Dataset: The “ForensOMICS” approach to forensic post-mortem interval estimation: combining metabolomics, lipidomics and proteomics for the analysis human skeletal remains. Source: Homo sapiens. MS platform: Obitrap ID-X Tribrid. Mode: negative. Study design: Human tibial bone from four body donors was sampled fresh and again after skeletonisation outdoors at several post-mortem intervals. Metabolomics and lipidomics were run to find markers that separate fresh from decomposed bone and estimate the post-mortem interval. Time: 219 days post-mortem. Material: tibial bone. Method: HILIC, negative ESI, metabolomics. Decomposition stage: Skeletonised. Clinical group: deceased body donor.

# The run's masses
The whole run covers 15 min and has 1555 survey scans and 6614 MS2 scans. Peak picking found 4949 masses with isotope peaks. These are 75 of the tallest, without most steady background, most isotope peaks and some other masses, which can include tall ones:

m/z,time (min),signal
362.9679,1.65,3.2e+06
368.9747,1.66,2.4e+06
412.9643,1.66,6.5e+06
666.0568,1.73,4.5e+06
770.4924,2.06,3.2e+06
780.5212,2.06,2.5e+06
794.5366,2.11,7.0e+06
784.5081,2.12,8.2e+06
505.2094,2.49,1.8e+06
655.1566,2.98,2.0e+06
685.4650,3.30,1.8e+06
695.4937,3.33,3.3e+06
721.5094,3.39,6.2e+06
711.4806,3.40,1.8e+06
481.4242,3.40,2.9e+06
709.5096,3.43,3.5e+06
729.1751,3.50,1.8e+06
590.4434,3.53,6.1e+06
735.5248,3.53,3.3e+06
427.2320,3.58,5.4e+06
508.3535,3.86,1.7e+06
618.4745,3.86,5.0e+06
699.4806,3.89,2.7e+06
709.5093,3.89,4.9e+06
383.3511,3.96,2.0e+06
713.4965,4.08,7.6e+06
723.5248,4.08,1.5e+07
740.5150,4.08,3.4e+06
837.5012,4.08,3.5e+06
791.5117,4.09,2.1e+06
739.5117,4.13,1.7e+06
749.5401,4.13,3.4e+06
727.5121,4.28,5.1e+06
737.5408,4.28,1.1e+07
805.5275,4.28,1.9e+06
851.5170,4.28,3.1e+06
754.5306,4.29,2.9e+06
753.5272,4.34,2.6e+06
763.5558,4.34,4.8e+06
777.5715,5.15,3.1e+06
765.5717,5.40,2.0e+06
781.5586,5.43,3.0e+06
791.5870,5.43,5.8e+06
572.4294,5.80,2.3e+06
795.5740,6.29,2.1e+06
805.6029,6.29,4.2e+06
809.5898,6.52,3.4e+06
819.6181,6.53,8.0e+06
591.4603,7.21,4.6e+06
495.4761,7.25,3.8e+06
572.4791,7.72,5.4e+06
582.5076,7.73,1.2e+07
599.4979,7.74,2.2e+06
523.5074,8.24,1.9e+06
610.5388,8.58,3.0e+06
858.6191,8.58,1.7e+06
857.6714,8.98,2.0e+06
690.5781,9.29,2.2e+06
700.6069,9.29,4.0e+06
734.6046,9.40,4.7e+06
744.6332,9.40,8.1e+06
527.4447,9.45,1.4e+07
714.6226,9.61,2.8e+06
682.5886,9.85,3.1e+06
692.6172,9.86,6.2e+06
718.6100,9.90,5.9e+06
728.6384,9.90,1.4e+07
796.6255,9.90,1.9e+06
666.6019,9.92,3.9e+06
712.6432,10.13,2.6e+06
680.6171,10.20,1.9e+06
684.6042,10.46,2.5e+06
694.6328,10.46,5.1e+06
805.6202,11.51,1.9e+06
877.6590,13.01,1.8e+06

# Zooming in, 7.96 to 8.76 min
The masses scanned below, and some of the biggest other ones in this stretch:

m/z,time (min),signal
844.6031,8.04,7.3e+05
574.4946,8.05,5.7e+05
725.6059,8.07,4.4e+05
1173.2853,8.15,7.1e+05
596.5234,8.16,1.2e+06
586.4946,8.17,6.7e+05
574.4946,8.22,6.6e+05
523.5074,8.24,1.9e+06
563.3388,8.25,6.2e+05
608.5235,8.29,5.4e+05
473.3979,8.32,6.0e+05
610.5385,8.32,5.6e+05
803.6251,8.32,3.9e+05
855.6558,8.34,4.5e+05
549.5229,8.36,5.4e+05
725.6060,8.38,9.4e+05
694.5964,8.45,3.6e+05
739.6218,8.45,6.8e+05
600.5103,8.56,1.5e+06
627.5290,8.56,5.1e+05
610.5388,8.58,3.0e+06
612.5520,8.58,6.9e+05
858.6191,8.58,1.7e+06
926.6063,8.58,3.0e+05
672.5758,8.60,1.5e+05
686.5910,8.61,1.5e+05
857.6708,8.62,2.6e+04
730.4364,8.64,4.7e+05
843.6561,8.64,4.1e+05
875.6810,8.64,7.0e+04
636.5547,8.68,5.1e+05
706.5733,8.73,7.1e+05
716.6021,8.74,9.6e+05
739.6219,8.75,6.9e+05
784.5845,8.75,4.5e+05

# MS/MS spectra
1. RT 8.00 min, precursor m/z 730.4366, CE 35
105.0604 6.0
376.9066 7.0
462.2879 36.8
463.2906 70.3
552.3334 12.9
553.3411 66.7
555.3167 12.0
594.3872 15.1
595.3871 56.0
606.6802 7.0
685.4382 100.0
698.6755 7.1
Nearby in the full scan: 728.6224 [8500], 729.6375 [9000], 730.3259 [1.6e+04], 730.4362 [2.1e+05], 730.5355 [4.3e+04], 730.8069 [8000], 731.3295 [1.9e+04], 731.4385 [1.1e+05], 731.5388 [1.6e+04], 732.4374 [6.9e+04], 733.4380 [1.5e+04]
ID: Candidate ion formulas, none certain: C37H64NO13- 0.29. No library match.

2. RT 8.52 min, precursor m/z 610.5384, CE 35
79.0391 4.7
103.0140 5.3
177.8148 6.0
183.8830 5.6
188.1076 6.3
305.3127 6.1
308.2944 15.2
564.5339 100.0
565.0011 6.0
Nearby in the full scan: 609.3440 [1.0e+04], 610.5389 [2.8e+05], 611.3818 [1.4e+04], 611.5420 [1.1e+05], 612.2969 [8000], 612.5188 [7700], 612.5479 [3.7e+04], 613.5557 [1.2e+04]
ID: Best ion formula, uncertain: C37H72NO5-. Estimated probability 0.69.
Assigned peaks:
564.5339: C36H70NO3- (loss of CH2O2)
308.2944: C20H38NO-
188.1076: C12H14NO-
79.0391: C2H7O3-

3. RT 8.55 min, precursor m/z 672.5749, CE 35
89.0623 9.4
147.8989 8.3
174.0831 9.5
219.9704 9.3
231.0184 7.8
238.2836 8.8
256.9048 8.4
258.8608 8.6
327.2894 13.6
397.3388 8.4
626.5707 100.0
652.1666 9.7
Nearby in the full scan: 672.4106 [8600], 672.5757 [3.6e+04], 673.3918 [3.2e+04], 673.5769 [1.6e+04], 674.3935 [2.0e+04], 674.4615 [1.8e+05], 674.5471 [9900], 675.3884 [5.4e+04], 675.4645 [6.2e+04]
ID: Best ion formula, uncertain: C39H78NO7-. Estimated probability 0.74.
Assigned peaks:
626.5707: C38H76NO5- (loss of CH2O2)
327.2894: C20H39O3-

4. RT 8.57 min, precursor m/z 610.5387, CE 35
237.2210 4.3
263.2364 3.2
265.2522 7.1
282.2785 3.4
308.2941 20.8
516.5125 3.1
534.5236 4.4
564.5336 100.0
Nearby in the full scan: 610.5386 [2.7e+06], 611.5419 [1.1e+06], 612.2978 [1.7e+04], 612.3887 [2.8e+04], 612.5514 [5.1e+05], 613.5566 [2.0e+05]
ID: Ion formula C37H72NO5-; adduct and structure open. Estimated probability 1.00. Likely class: Sphingolipids.
Assigned peaks:
564.5336: C36H70NO3- (loss of CH2O2)
534.5236: C35H68NO2- (loss of C2H4O3)
308.2941: C20H38NO-
265.2522: C18H33O-
237.2210: C16H29O-

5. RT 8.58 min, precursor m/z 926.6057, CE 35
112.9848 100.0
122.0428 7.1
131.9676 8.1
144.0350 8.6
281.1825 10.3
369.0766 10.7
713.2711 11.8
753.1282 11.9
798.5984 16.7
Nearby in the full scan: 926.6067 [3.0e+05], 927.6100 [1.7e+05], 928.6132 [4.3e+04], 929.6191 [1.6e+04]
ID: Ion formula C48H90NNaO12P-; adduct and structure open. Another ion of the same compound would help confirm this. Estimated probability 0.97.
Assigned peaks:
112.9848: C2H2NaO4-

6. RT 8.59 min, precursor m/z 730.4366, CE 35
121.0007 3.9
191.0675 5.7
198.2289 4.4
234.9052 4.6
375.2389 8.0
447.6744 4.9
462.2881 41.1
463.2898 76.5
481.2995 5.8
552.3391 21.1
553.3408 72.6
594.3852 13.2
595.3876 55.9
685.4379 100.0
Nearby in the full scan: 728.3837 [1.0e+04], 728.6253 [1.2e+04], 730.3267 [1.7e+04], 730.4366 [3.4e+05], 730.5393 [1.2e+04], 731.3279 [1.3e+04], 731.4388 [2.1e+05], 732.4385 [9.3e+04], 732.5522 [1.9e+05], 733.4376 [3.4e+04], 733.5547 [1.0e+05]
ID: Candidate ion formulas, none certain: C37H64NO13- 0.48. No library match.

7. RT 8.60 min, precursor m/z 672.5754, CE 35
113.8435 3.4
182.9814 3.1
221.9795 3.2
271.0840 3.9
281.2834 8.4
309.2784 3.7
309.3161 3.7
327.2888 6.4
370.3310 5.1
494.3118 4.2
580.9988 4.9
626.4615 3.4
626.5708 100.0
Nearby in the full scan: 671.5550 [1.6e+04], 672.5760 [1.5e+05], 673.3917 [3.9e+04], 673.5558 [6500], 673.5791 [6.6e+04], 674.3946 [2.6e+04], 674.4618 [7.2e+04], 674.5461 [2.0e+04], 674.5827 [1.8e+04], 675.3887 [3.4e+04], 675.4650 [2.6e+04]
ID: Ion formula C39H78NO7-; adduct and structure open. Estimated probability 1.00. Likely class: Sphingolipids.
Assigned peaks:
626.5708: C38H76NO5- (loss of CH2O2)
370.3310: C22H44NO3-
327.2888: C20H39O3-
281.2834: C19H37O-

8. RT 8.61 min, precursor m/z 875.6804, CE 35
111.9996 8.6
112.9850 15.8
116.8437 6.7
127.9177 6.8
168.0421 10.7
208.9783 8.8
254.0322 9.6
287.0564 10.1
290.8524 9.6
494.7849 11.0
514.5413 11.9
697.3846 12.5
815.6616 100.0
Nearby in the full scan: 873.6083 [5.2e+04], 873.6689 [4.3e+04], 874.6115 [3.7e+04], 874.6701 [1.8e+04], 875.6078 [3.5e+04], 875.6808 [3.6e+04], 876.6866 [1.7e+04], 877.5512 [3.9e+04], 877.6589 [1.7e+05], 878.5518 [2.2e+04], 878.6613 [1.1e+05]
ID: Tentatively the lipid SM 42:1;O3 (C47H95N2O7P, [M+HCOO]-). Estimated probability 0.66.
Assigned peaks:
815.6616: C46H92N2O7P- (loss of C2H4O2)
168.0421: C4H11NO4P-

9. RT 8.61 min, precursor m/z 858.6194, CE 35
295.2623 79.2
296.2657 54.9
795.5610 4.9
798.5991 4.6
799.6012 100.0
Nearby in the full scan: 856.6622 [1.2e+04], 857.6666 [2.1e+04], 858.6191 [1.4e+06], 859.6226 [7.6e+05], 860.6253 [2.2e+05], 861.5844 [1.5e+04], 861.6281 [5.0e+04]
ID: Fragments are those of a phosphatidylcholine. Mass fits PC 19:1_19:1, C46H88NO8P, as [M+HCOO]-.
Assigned peaks:
798.5991: C45H85NO8P- (loss of C2H4O2)
295.2623: C19H35O2-

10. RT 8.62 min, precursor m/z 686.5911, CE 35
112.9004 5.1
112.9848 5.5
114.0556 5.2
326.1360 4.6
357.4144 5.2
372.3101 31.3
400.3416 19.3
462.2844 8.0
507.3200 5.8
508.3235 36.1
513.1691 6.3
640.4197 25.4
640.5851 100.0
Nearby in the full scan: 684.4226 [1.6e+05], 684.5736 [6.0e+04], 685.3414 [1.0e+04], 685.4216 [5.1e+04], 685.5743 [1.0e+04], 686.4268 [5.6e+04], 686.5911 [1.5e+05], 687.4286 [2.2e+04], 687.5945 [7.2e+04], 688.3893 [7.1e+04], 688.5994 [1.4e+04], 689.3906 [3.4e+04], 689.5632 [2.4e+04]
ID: Ion formula C40H80NO7-; adduct and structure open. Estimated probability 0.96. Likely class: Sphingolipids.
Assigned peaks:
640.5851: C39H78NO5- (loss of CH2O2)
400.3416: C23H46NO4-
372.3101: C21H42NO4-
114.0556: C5H8NO2-

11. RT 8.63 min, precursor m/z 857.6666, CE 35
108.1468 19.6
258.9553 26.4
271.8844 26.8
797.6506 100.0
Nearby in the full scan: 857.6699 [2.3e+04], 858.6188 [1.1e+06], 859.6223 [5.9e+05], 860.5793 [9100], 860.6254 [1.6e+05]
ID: Tentatively the lipid SM 41:2;O2 (C46H91N2O6P, [M+CH3COO]-). A better scan would help confirm this. Estimated probability 0.59.
Assigned peaks:
797.6506: C46H90N2O6P- (loss of C2H4O2)

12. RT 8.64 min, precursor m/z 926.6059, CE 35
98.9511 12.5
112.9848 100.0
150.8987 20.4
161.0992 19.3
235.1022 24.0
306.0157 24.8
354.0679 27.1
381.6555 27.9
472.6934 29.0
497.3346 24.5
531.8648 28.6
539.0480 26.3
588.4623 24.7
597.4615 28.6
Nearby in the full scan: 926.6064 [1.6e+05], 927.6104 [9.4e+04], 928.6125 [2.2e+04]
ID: Elutes with scan 9, and the two masses fit one molecule, C46H88NO8P, as [M+HCOO]- there and [M+HCOO+HCOONa]- here. So this ion is probably C48H90NNaO12P-.

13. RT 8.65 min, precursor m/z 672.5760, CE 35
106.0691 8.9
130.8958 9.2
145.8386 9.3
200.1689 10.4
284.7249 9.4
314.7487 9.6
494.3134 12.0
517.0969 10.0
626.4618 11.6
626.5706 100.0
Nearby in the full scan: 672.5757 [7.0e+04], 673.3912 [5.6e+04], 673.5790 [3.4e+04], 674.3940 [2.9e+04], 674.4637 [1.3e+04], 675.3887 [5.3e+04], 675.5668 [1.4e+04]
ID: Best ion formula, uncertain: C39H78NO7-. Estimated probability 0.75.
Assigned peaks:
626.5706: C38H76NO5- (loss of CH2O2)

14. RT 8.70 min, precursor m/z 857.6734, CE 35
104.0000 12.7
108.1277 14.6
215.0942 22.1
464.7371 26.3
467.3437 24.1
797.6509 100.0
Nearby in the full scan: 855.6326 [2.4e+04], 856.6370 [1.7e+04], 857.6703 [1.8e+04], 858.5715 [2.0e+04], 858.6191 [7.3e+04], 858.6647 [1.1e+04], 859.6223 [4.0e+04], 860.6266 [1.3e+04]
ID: Tentatively the lipid SM 41:2;O2 (C46H91N2O6P, [M+CH3COO]-). Estimated probability 0.57.
Assigned peaks:
797.6509: C46H90N2O6P- (loss of C2H4O2)
104.0000: C2H2NO4-

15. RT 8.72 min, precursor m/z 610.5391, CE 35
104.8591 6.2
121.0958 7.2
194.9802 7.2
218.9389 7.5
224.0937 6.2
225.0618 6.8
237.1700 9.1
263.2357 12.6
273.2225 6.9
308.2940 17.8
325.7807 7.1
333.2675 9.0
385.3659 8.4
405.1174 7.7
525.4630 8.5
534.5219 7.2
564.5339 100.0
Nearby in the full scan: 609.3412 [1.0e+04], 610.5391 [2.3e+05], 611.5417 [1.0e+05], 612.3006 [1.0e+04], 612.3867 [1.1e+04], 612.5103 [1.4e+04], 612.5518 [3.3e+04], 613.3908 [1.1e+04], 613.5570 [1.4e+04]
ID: Best ion formula, uncertain: C37H72NO5-. Estimated probability 0.71.
Assigned peaks:
564.5339: C36H70NO3- (loss of CH2O2)
534.5219: C35H68NO2- (loss of C2H4O3)
525.4630: C36H61O2-
385.3659: C24H49O3-
308.2940: C20H38NO-
273.2225: C19H29O-
263.2357: C18H31O-
237.1700: C11H25O5-

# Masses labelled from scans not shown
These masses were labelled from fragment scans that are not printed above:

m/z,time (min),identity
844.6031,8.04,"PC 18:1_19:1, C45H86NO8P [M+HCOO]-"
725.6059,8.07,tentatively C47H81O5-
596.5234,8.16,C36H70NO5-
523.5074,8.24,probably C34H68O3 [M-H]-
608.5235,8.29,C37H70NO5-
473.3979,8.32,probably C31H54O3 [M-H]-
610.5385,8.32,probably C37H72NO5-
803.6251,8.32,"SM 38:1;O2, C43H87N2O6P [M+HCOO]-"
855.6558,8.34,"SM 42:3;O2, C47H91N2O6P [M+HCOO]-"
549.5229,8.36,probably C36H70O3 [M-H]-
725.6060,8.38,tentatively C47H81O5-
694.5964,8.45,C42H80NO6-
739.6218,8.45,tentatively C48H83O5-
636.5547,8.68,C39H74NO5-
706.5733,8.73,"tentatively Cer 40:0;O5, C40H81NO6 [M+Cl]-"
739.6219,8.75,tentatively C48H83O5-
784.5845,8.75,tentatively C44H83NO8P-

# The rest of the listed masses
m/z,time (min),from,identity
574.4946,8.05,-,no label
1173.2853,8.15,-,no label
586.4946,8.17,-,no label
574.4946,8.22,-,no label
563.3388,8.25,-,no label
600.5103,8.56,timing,probably [M+Cl]- of the molecule that gives 610.5388 (tentatively C36H71NO3)
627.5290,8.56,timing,probably [M+NO3]- of the molecule that gives 610.5388 (tentatively C36H71NO3)
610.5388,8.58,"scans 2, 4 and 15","tentatively C37H72NO5-, which with 600.5103 and 627.5290 fits [M+HCOO]- of C36H71NO3"
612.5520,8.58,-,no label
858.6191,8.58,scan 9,"PC 19:1_19:1, C46H88NO8P [M+HCOO]-"
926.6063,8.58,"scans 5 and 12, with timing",probably [M+HCOO+HCOONa]- of the molecule that gives 858.6191 (PC 19:1_19:1)
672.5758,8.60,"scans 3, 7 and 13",tentatively C39H78NO7-
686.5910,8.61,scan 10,C40H80NO7-
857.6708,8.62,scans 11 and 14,"tentatively SM 41:2;O2, C46H91N2O6P [M+CH3COO]-"
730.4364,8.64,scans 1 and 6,no label
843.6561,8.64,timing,probably [M+HCOO]- of the molecule that gives 857.6708 (tentatively SM 41:2;O2)
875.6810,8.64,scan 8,"tentatively SM 42:1;O3, C47H95N2O7P [M+HCOO]-"
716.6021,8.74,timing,probably [M+HCOO]- of the molecule that gives 706.5733 (tentatively Cer 40:0;O5)

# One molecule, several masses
- At 8.58 min, 3 masses probably come from one molecule, C36H71NO3: 610.5388 [M+HCOO]-, 600.5103 [M+Cl]- and 627.5290 [M+NO3]-.
- At 8.58 min, 2 masses probably come from one molecule, PC 19:1_19:1 (C46H88NO8P): 858.6191 [M+HCOO]- and 926.6063 [M+HCOO+HCOONa]-.
- At 8.62 min, 2 masses probably come from one molecule, tentatively SM 41:2;O2 (C46H91N2O6P): 857.6708 [M+CH3COO]- and 843.6561 [M+HCOO]-.
- At 8.73 min, 2 masses probably come from one molecule, tentatively Cer 40:0;O5 (C40H81NO6): 706.5733 [M+Cl]- and 716.6021 [M+HCOO]-.